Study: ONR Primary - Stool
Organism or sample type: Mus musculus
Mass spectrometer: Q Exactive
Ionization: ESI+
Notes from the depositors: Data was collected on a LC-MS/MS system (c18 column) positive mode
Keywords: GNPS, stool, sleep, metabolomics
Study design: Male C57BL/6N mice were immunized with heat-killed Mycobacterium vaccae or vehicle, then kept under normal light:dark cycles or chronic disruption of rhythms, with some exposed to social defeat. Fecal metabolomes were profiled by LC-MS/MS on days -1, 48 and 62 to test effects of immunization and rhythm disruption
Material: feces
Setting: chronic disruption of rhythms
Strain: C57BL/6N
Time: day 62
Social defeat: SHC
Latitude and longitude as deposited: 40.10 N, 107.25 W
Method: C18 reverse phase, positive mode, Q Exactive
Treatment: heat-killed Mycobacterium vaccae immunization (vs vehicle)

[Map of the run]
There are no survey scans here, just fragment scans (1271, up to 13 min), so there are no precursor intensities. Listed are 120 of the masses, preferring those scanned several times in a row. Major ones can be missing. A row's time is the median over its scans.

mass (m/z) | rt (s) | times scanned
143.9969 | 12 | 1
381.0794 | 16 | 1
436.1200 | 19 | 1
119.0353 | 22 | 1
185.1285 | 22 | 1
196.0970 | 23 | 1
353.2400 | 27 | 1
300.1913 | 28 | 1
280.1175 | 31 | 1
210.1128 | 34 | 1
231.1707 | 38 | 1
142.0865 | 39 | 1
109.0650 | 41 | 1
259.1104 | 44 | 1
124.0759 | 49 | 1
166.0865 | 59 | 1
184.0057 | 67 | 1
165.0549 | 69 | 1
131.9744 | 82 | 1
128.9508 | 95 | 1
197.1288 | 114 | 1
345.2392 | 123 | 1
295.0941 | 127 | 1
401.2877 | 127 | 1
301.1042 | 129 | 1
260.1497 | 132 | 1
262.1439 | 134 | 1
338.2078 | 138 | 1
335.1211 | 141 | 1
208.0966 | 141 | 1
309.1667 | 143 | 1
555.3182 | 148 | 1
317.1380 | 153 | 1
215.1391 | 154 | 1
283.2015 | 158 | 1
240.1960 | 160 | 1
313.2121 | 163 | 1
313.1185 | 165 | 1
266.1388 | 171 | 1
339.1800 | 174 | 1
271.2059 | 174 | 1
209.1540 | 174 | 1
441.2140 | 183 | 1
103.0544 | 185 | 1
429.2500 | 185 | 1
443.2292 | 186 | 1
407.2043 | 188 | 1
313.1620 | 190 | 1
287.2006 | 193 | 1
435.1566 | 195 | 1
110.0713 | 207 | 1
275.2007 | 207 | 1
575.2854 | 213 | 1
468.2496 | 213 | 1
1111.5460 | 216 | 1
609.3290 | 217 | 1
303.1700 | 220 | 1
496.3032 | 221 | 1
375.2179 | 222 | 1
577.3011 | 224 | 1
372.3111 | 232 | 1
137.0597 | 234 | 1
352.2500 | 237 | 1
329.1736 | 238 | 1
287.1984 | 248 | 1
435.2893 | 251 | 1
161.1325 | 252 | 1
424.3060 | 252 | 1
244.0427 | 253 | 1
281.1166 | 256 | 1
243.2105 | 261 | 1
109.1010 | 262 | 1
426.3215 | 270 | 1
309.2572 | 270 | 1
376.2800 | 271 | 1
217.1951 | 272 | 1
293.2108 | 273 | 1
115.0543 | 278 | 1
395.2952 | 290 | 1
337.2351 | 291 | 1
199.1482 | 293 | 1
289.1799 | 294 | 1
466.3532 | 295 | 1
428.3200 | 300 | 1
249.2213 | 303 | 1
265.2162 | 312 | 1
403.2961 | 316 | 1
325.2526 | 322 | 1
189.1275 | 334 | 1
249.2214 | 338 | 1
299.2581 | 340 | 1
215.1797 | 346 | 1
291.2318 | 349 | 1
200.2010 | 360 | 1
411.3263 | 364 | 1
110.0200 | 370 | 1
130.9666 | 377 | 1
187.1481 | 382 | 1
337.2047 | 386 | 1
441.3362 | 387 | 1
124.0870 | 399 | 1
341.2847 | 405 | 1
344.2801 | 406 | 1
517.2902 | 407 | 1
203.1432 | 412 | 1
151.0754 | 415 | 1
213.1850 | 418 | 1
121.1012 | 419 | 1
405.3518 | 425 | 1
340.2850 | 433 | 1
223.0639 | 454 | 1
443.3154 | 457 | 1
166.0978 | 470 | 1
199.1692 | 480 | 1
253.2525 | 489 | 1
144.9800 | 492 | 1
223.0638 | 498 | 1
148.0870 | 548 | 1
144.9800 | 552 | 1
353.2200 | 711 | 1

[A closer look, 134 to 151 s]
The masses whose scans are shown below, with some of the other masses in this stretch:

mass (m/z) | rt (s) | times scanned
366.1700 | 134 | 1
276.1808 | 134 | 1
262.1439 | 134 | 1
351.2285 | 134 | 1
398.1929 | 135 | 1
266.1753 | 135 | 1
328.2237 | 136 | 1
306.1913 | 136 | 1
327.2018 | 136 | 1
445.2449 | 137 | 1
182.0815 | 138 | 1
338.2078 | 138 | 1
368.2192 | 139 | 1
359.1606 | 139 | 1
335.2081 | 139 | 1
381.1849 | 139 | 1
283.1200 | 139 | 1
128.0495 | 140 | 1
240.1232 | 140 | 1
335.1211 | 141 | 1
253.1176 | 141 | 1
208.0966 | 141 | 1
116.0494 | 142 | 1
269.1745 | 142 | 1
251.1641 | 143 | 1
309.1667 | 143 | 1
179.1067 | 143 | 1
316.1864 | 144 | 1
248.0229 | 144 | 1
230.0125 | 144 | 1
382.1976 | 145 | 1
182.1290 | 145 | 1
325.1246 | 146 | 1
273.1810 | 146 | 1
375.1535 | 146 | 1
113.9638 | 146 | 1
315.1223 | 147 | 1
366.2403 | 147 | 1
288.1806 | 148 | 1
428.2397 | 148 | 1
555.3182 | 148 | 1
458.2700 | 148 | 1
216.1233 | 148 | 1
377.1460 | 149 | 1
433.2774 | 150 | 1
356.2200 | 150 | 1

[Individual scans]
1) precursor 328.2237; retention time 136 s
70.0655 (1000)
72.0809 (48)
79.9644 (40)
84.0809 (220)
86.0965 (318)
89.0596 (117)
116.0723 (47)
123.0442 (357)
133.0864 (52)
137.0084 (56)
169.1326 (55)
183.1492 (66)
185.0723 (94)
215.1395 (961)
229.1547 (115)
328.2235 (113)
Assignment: C16H30N3O4+; most likely C16H29N3O4 as [M+H]+. No structure assigned. Estimated probability 0.97.
Fragment ions:
- 328.2235 precursor
- 229.1547 C11H21N2O3+ (loss of C5H9NO)
- 215.1395 C10H19N2O3+
- 183.1492 C10H19N2O+
- 123.0442 C7H7O2+
- 86.0965 C5H12N+
- 84.0809 C5H10N+
- 72.0809 C4H10N+
- 70.0655 C4H8N+
Chance of each structure for C16H29N3O4 [M+H]+:
- Ile-Pro-Val, CCC(C)C(N)C(=O)N1CCCC1C(=O)NC(C(=O)O)C(C)C 13%
- none of these 87%

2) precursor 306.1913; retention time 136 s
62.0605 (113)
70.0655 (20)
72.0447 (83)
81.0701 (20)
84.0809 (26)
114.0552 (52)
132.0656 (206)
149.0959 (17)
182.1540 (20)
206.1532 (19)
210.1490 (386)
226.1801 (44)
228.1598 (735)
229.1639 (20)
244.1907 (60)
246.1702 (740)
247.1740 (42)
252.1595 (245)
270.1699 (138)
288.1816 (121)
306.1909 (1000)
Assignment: C14H28NO6+; most likely C14H27NO6 as [M+H]+. No structure assigned. Estimated probability 0.99.
Fragment ions:
- 306.1909 precursor
- 288.1816 C14H26NO5+ (loss of H2O)
- 270.1699 C14H24NO4+ (loss of 2 H2O)
- 252.1595 C14H22NO3+ (loss of 3 H2O)
- 246.1702 C12H24NO4+ (loss of C2H4O2)
- 244.1907 C13H26NO3+ (loss of CH2O3)
- 228.1598 C12H22NO3+ (loss of C2H6O3)
- 226.1801 C13H24NO2+ (loss of CH4O4)
- 210.1490 C12H20NO2+
- 132.0656 C5H10NO3+
- 114.0552 C5H8NO2+
- 72.0447 C3H6NO+
- 62.0605 C2H8NO+

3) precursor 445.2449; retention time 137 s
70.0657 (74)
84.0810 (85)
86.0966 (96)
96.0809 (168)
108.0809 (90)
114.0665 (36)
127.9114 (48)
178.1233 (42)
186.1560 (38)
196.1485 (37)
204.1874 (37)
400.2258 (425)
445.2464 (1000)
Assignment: Ion formula probably C23H33N4O5+. Estimated probability 0.60.
Fragment ions:
- 445.2464 precursor
- 178.1233 C11H16NO+
- 114.0665 C4H8N3O+
- 108.0809 C7H10N+
- 96.0809 C6H10N+
- 86.0966 C5H12N+
- 84.0810 C5H10N+
- 70.0657 C4H8N+

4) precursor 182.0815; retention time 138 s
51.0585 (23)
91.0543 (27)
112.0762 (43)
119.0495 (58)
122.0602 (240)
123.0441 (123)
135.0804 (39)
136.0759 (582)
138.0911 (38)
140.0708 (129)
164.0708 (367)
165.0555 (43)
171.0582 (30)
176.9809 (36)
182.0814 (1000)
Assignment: C9H12NO3+; most likely C9H11NO3 as [M+H]+. No structure assigned. Estimated probability 0.92.
Fragment ions:
- 182.0814 precursor
- 165.0555 C9H9O3+ (loss of NH3)
- 164.0708 C9H10NO2+ (loss of H2O)
- 140.0708 C7H10NO2+ (loss of C2H2O)
- 138.0911 C8H12NO+ (loss of CO2)
- 136.0759 C8H10NO+ (loss of CH2O2)
- 123.0441 C7H7O2+ (loss of C2H5NO)
- 122.0602 C7H8NO+ (loss of C2H4O2)
- 119.0495 C8H7O+ (loss of CH5NO2)
- 112.0762 C6H10NO+ (loss of C3H2O2)
- 91.0543 C7H7+ (loss of C2H5NO3)

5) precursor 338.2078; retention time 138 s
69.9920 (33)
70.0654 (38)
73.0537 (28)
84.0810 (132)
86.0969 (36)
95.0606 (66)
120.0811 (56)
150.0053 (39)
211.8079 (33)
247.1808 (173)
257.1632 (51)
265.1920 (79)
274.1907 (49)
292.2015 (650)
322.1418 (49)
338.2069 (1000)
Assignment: Ion formula probably C17H28N3O4+. This scan alone may not settle the call. Estimated probability 0.70.
Fragment ions:
- 338.2069 precursor
- 292.2015 C16H26N3O2+ (loss of CH2O2)
- 265.1920 C15H25N2O2+ (loss of C2H3NO2)
- 247.1808 C15H23N2O+ (loss of C2H5NO3)
- 120.0811 C8H10N+
- 95.0606 C5H7N2+
- 86.0969 C5H12N+
- 84.0810 C5H10N+
- 70.0654 C4H8N+
- 69.9920 C2NO2+

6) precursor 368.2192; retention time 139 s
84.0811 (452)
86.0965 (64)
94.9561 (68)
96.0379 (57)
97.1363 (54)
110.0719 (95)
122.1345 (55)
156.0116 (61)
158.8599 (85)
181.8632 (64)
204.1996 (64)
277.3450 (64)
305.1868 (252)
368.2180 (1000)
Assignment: Low-mass fragments fit 86.0965 C5H12N+, 84.0811 C5H10N+. Often a marker: 84.0811 (lysine or pipecolate immonium); isomers are possible.

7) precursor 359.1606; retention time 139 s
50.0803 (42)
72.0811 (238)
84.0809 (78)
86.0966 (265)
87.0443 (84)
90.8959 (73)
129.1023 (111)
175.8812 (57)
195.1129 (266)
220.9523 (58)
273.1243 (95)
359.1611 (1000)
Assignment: Tentative formulas, best first: C19H23N2O5+ 0.86. The first would be C19H22N2O5 as [M+H]+. Assuming C19H23N2O5+: peaks explained: 273.1243 C15H17N2O3+, 195.1129 C10H15N2O2+, 129.1023 C6H13N2O+, 87.0443 C4H7O2+, 86.0966 C5H12N+, 84.0809 C5H10N+, 72.0811 C4H10N+.

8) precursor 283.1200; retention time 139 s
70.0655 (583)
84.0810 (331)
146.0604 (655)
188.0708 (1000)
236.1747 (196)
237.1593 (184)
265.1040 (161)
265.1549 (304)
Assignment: Tentative formulas, best first: C15H15N4O2+ 0.16. Low-mass fragments fit 84.0810 C5H10N+, 70.0655 C4H8N+. Often a marker: 84.0810 (lysine or pipecolate immonium), 70.0655 (proline immonium); isomers are possible.

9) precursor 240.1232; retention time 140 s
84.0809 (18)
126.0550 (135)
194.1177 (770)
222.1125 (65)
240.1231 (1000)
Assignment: C12H18NO4+; most likely C12H17NO4 as [M+H]+. No structure assigned. Estimated probability 0.99.
Fragment ions:
- 240.1231 precursor
- 222.1125 C12H16NO3+ (loss of H2O)
- 194.1177 C11H16NO2+ (loss of CH2O2)
- 126.0550 C6H8NO2+

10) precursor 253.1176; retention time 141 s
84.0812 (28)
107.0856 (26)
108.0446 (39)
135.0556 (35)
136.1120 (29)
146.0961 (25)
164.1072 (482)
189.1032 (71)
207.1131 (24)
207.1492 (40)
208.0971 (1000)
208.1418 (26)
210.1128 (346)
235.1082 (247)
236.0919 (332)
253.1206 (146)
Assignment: C12H17N2O4+; most likely C12H16N2O4 as [M+H]+. No structure assigned. Estimated probability 0.88.
Fragment ions:
- 253.1206 precursor
- 236.0919 C12H14NO4+ (loss of NH3)
- 235.1082 C12H15N2O3+ (loss of H2O)
- 210.1128 C11H16NO3+ (loss of HNCO)
- 208.0971 C11H14NO3+ (loss of CH3NO)
- 189.1032 C11H13N2O+ (loss of CH2O2 + H2O)
- 164.1072 C10H14NO+ (loss of C2H3NO3)

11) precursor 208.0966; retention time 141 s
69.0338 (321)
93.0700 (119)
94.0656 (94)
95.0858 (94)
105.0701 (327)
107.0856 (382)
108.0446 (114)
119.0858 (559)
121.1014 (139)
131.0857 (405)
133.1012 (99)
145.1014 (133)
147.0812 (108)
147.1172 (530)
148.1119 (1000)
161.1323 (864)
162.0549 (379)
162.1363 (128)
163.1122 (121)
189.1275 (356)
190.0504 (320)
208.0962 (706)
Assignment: The ion is C11H14NO3+. This scan alone may not settle the call. Estimated probability 0.96.
Fragment ions:
- 208.0962 precursor
- 162.0549 C9H8NO2+ (loss of C2H6O)
- 147.0812 C10H11O+ (loss of CH3NO2)
- 133.1012 C10H13+ (loss of CHNO3)
- 131.0857 C10H11+ (loss of CH3NO3)
- 121.1014 C9H13+ (loss of C2HNO3)
- 119.0858 C9H11+ (loss of C2H3NO3)
- 108.0446 C6H6NO+
- 107.0856 C8H11+
- 105.0701 C8H9+
- 95.0858 C7H11+
- 94.0656 C6H8N+
- 93.0700 C7H9+
- 69.0338 C4H5O+

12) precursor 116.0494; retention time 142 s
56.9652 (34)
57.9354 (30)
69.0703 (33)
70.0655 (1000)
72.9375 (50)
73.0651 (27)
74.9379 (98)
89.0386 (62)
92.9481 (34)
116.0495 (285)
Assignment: Ion formula probably C8H6N+. Possibly formed in the source. Some main peaks are unassigned, so the spectrum may be mixed.

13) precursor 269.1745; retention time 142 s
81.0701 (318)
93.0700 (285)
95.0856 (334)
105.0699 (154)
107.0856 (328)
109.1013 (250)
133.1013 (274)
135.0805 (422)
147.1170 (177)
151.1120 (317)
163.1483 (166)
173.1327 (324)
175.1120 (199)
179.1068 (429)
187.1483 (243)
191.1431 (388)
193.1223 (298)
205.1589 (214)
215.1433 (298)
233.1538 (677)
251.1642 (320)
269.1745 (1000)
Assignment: C15H25O4+; most likely C15H24O4 as [M+H]+. No structure assigned. Estimated probability 0.89.
Fragment ions:
- 269.1745 precursor
- 251.1642 C15H23O3+ (loss of H2O)
- 233.1538 C15H21O2+ (loss of 2 H2O)
- 215.1433 C15H19O+ (loss of 3 H2O)
- 205.1589 C14H21O+ (loss of CH2O2 + H2O)
- 193.1223 C12H17O2+ (loss of C3H8O2)
- 191.1431 C13H19O+ (loss of C2H6O3)
- 187.1483 C14H19+
- 179.1068 C11H15O2+ (loss of C4H10O2)
- 175.1120 C12H15O+
- 173.1327 C13H17+
- 163.1483 C12H19+
- 151.1120 C10H15O+
- 147.1170 C11H15+
- 135.0805 C9H11O+
- 133.1013 C10H13+
- 109.1013 C8H13+
- 107.0856 C8H11+
- 105.0699 C8H9+
- 95.0856 C7H11+
- 93.0700 C7H9+
- 81.0701 C6H9+
Chance of each structure for C15H24O4 [M+H]+:
- Deoxydihydro-artemisinin, CC1CCC2C(C)C(O)OC3OC4(C)CCC1C32O4 10%
- CC1CCC2C(C)COC3OC4(C)CCC1C32OO4 3%
- none of these 87%

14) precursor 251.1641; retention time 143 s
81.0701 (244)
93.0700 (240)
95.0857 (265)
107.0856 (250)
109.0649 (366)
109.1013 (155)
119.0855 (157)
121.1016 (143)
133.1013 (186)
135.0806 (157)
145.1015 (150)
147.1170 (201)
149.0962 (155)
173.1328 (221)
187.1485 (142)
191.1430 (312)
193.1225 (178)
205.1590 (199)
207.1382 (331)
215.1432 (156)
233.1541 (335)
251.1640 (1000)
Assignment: Elutes with scan 13, and the two masses fit one molecule, C15H24O4, as [M+H]+ there and [M+H-H2O]+ here. The ion is then C15H23O3+.
Fragment ions:
- 251.1640 precursor
- 233.1541 C15H21O2+ (loss of H2O)
- 215.1432 C15H19O+ (loss of 2 H2O)
- 207.1382 C13H19O2+ (loss of C2H4O)
- 205.1590 C14H21O+ (loss of CH2O2)
- 193.1225 C12H17O2+ (loss of C3H6O)
- 191.1430 C13H19O+ (loss of C2H4O2)
- 187.1485 C14H19+ (loss of CH2O2 + H2O)
- 173.1328 C13H17+ (loss of C2H6O3)
- 149.0962 C10H13O+
- 147.1170 C11H15+
- 145.1015 C11H13+
- 135.0806 C9H11O+
- 133.1013 C10H13+
- 121.1016 C9H13+
- 119.0855 C9H11+
- 109.1013 C8H13+
- 109.0649 C7H9O+
- 107.0856 C8H11+
- 95.0857 C7H11+
- 93.0700 C7H9+
- 81.0701 C6H9+

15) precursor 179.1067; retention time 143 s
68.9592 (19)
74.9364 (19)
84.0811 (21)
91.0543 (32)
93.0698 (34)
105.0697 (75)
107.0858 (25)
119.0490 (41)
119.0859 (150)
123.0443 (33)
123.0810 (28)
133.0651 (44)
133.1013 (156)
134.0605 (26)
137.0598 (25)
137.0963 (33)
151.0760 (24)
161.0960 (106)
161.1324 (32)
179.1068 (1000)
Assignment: Precursor ion composition C11H15O2+; no structure assigned.
Fragment ions:
- 179.1068 precursor
- 161.0960 C11H13O+ (loss of H2O)
- 151.0760 C9H11O2+ (loss of C2H4)
- 137.0963 C9H13O+ (loss of C2H2O)
- 137.0598 C8H9O2+ (loss of C3H6)
- 133.1013 C10H13+ (loss of CH2O2)
- 133.0651 C9H9O+ (loss of C2H6O)
- 123.0810 C8H11O+ (loss of C3H4O)
- 123.0443 C7H7O2+ (loss of C4H8)
- 119.0859 C9H11+ (loss of C2H4O2)
- 119.0490 C8H7O+ (loss of C3H8O)
- 107.0858 C8H11+ (loss of C3H4O2)
- 105.0697 C8H9+ (loss of C3H6O2)
- 93.0698 C7H9+ (loss of C4H6O2)
- 91.0543 C7H7+ (loss of C4H8O2)

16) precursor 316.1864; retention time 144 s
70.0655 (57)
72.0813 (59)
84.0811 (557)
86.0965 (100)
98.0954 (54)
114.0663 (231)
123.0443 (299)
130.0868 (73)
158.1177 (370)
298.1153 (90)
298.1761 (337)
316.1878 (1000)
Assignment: C14H26N3O5+; most likely C14H25N3O5 as [M+H]+. No structure assigned. Estimated probability 0.71.
Fragment ions:
- 316.1878 precursor
- 298.1761 C14H24N3O4+ (loss of H2O)
- 158.1177 C8H16NO2+
- 130.0868 C6H12NO2+
- 123.0443 C7H7O2+
- 114.0663 C4H8N3O+
- 86.0965 C5H12N+
- 84.0811 C5H10N+
- 72.0813 C4H10N+
- 70.0655 C4H8N+
Chance of each structure for C14H25N3O5 [M+H]+:
- CC(NC(CCCCN)C(=O)O)C(=O)N1CCCC1C(=O)O 21%
- none of these 79%

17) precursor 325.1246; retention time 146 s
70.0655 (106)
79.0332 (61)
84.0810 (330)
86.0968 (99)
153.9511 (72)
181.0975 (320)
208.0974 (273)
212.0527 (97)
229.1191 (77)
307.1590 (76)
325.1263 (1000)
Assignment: Tentative formulas, best first: C11H21N2O9+ 0.29. Low-mass fragments fit 86.0968 C5H12N+, 84.0810 C5H10N+, 70.0655 C4H8N+. Often a marker: 86.0968 (leucine or isoleucine immonium), 84.0810 (lysine or pipecolate immonium), 70.0655 (proline immonium); isomers are possible.

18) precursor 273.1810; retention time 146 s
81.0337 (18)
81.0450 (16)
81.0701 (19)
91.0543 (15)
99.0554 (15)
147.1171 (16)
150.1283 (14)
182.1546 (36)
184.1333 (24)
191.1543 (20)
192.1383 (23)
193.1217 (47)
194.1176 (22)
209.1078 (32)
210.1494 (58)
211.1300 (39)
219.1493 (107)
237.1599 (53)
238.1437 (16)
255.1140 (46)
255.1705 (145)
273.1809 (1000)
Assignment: C13H25N2O4+; most likely C13H24N2O4 as [M+H]+. No structure assigned. Estimated probability 0.88.
Fragment ions:
- 273.1809 precursor
- 255.1705 C13H23N2O3+ (loss of H2O)
- 238.1437 C13H20NO3+ (loss of H2O + NH3)
- 237.1599 C13H21N2O2+ (loss of 2 H2O)
- 219.1493 C13H19N2O+ (loss of 3 H2O)
- 210.1494 C12H20NO2+ (loss of CH5NO2)
- 194.1176 C11H16NO2+
- 193.1217 C12H17O2+
- 192.1383 C12H18NO+
- 191.1543 C12H19N2+
- 184.1333 C10H18NO2+ (loss of C3H7NO2)
- 182.1546 C11H20NO+ (loss of C2H5NO3)
- 150.1283 C10H16N+
- 147.1171 C11H15+
- 99.0554 C4H7N2O+
- 91.0543 C7H7+
- 81.0701 C6H9+
- 81.0450 C4H5N2+
- 81.0337 C5H5O+

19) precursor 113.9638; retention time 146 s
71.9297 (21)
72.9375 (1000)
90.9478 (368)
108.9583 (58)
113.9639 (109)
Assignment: Reads as iron adduct ion (FeC2H4NO+). Estimated probability 0.97.

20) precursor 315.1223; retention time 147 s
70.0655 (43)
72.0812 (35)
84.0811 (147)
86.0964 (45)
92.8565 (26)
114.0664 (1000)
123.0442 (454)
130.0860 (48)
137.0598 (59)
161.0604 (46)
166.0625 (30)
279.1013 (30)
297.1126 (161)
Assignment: Tentative formulas, best first: C13H20ClN4O3+ 0.08. Mass differences fit H2O to 297.1126. Low-mass fragments fit 123.0442 C7H7O2+, 114.0664 C4H8N3O+, 84.0811 C5H10N+.

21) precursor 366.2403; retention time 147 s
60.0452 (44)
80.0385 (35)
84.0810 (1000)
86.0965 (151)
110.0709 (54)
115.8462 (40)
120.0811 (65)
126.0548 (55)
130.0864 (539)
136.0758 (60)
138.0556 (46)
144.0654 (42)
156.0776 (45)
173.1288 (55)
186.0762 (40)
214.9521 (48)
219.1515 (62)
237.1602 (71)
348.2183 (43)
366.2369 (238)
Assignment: Tentative formulas, best first: C17H37NO5P+ 0.21; C19H32N3O4+ 0.09. Low-mass fragments fit 173.1288 C8H17N2O2+, 136.0758 C8H10NO+, 130.0864 C6H12NO2+, 126.0548 C6H8NO2+, 120.0811 C8H10N+, 110.0709 C5H8N3+, 86.0965 C5H12N+, 84.0810 C5H10N+. Often a marker: 86.0965 (leucine or isoleucine immonium), 84.0810 (lysine or pipecolate immonium); isomers are possible.

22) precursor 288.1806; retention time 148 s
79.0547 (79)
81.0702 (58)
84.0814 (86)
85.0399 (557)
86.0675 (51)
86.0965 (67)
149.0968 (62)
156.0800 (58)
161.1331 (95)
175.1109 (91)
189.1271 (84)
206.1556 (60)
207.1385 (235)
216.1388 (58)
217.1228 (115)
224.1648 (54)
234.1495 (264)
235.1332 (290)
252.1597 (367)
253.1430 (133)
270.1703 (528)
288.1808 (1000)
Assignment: Ion formula probably C14H26NO5+. Estimated probability 0.70.
Fragment ions:
- 288.1808 precursor
- 270.1703 C14H24NO4+ (loss of H2O)
- 253.1430 C14H21O4+ (loss of H2O + NH3)
- 252.1597 C14H22NO3+ (loss of 2 H2O)
- 235.1332 C14H19O3+ (loss of 2 H2O + NH3)
- 234.1495 C14H20NO2+ (loss of 3 H2O)
- 224.1648 C13H22NO2+ (loss of CH2O2 + H2O)
- 217.1228 C14H17O2+
- 216.1388 C14H18NO+
- 207.1385 C13H19O2+
- 189.1271 C13H17O+
- 161.1331 C12H17+
- 156.0800 C11H10N+
- 149.0968 C10H13O+
- 86.0965 C5H12N+
- 84.0814 C5H10N+
- 81.0702 C6H9+
- 79.0547 C6H7+

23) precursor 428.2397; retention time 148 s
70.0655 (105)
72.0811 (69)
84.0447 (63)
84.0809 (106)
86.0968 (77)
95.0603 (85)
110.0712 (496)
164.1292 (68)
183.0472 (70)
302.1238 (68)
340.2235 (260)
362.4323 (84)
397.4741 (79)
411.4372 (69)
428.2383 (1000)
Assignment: Ion formula probably C20H34N3O7+. This ion alone may not settle the call. Estimated probability 0.60.
Fragment ions:
- 428.2383 precursor
- 340.2235 C17H30N3O4+ (loss of C3H4O3)
- 302.1238 C13H20NO7+
- 164.1292 C7H18NO3+
- 110.0712 C5H8N3+
- 95.0603 C5H7N2+
- 86.0968 C5H12N+
- 84.0809 C5H10N+
- 84.0447 C4H6NO+
- 72.0811 C4H10N+
- 70.0655 C4H8N+

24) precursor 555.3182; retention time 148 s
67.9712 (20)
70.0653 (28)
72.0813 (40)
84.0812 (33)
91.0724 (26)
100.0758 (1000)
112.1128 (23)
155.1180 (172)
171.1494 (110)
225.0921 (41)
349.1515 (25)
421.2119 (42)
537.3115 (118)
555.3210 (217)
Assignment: C30H43N4O6+; most likely C30H42N4O6 as [M+H]+. No structure assigned. This scan alone may not settle the call. Estimated probability 0.85.
Fragment ions:
- 555.3210 precursor
- 421.2119 C25H29N2O4+
- 225.0921 C15H13O2+
- 171.1494 C9H19N2O+
- 155.1180 C8H15N2O+
- 100.0758 C5H10NO+
- 72.0813 C4H10N+

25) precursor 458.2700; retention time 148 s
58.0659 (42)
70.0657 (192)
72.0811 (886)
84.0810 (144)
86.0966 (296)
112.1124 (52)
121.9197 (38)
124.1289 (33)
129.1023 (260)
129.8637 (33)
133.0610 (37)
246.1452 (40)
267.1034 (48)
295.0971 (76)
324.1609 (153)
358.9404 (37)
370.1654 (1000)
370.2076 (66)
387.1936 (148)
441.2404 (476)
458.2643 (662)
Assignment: Low-mass fragments fit 129.1023 C6H13N2O+, 112.1124 C7H14N+, 86.0966 C5H12N+, 84.0810 C5H10N+, 72.0811 C4H10N+, 70.0657 C4H8N+. Often a marker: 86.0966 (leucine or isoleucine immonium), 70.0657 (proline immonium); isomers are possible.

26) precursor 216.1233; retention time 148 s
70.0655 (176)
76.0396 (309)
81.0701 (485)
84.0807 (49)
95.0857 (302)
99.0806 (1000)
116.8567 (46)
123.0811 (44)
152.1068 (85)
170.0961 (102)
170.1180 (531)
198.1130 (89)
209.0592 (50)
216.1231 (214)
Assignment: C10H18NO4+; most likely C10H17NO4 as [M+H]+. No structure assigned. Estimated probability 0.93. Class: Carboxylic acids and derivatives.
Fragment ions:
- 216.1231 precursor
- 198.1130 C10H16NO3+ (loss of H2O)
- 170.1180 C9H16NO2+ (loss of CH2O2)
- 152.1068 C9H14NO+ (loss of CH2O2 + H2O)
- 123.0811 C8H11O+ (loss of C2H7NO3)
- 99.0806 C6H11O+
- 95.0857 C7H11+
- 84.0807 C5H10N+
- 81.0701 C6H9+
- 76.0396 C2H6NO2+
- 70.0655 C4H8N+
Chance of each structure for C10H17NO4 [M+H]+:
- CC1CCCC(CC(=O)NCC(=O)O)O1 (in silico) 15%
- none of these 85%

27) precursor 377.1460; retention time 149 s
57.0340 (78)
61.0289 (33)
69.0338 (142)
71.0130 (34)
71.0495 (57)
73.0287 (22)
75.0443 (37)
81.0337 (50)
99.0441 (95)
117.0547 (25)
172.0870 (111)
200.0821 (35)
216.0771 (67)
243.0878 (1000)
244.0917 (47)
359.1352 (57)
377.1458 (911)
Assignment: Neutral formula C17H20N4O6 ([M+H]+); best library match Riboflavin, SMILES Cc1cc2nc3c(O)nc(=O)nc-3n(CC(O)C(O)C(O)CO)c2cc1C. No standard was run, so an isomer is possible.
Fragment ions:
- 377.1458 precursor
- 359.1352 C17H19N4O5+ (loss of H2O)
- 243.0878 C12H11N4O2+ (*n1c2nc(=O)nc(O)c-2nc2cc(C)c(C)cc21)
- 216.0771 C11H10N3O2+
- 200.0821 C11H10N3O+
- 172.0870 C10H10N3+
- 117.0547 C5H9O3+
- 99.0441 C5H7O2+
- 81.0337 C5H5O+
- 75.0443 C3H7O2+
- 73.0287 C3H5O2+
- 71.0495 C4H7O+
- 71.0130 C3H3O2+
- 69.0338 C4H5O+
- 61.0289 C2H5O2+
- 57.0340 C3H5O+

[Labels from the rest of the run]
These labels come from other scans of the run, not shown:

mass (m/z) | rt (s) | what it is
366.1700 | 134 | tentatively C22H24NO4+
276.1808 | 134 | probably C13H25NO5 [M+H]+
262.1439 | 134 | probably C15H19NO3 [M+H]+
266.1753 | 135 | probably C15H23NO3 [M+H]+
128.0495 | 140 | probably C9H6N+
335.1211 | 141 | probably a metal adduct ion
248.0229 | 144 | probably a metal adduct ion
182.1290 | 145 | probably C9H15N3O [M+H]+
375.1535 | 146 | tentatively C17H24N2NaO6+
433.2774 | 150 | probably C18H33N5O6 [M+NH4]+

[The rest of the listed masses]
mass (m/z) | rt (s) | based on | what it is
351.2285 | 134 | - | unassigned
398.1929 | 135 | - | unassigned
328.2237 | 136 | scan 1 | probably C16H29N3O4 [M+H]+
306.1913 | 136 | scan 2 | probably C14H27NO6 [M+H]+
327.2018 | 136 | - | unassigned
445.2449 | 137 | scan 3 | tentatively C23H33N4O5+
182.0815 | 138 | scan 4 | probably C9H11NO3 [M+H]+
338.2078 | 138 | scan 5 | tentatively C17H28N3O4+
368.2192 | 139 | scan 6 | unassigned
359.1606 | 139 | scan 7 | unassigned
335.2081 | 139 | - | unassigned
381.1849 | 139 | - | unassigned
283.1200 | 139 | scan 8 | unassigned
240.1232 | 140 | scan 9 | probably C12H17NO4 [M+H]+
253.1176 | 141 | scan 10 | probably C12H16N2O4 [M+H]+
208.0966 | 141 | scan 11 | probably C11H14NO3+
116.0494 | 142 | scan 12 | tentatively C8H6N+ (the spectrum may be mixed)
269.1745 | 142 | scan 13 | probably C15H24O4 [M+H]+
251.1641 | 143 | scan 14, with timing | probably [M+H-H2O]+ of the molecule that gives 269.1745 (C15H24O4)
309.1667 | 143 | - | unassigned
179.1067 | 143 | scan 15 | C11H15O2+
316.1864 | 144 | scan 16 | probably C14H25N3O5 [M+H]+
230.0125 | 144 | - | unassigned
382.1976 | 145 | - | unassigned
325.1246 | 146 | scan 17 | unassigned
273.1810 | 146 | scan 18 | probably C13H24N2O4 [M+H]+
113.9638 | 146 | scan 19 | probably an iron adduct ion
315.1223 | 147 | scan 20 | unassigned
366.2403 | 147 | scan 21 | unassigned
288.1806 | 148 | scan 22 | tentatively C14H26NO5+
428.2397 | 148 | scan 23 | tentatively C20H34N3O7+
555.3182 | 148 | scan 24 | probably C30H42N4O6 [M+H]+
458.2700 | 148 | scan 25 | unassigned
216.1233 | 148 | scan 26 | probably C10H17NO4 [M+H]+
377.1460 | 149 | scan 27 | putatively Riboflavin, C17H20N4O6 [M+H]+
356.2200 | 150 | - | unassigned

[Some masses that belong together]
- At 142 s, 2 masses probably come from one molecule, C15H24O4: 269.1745 [M+H]+ and 251.1641 [M+H-H2O]+.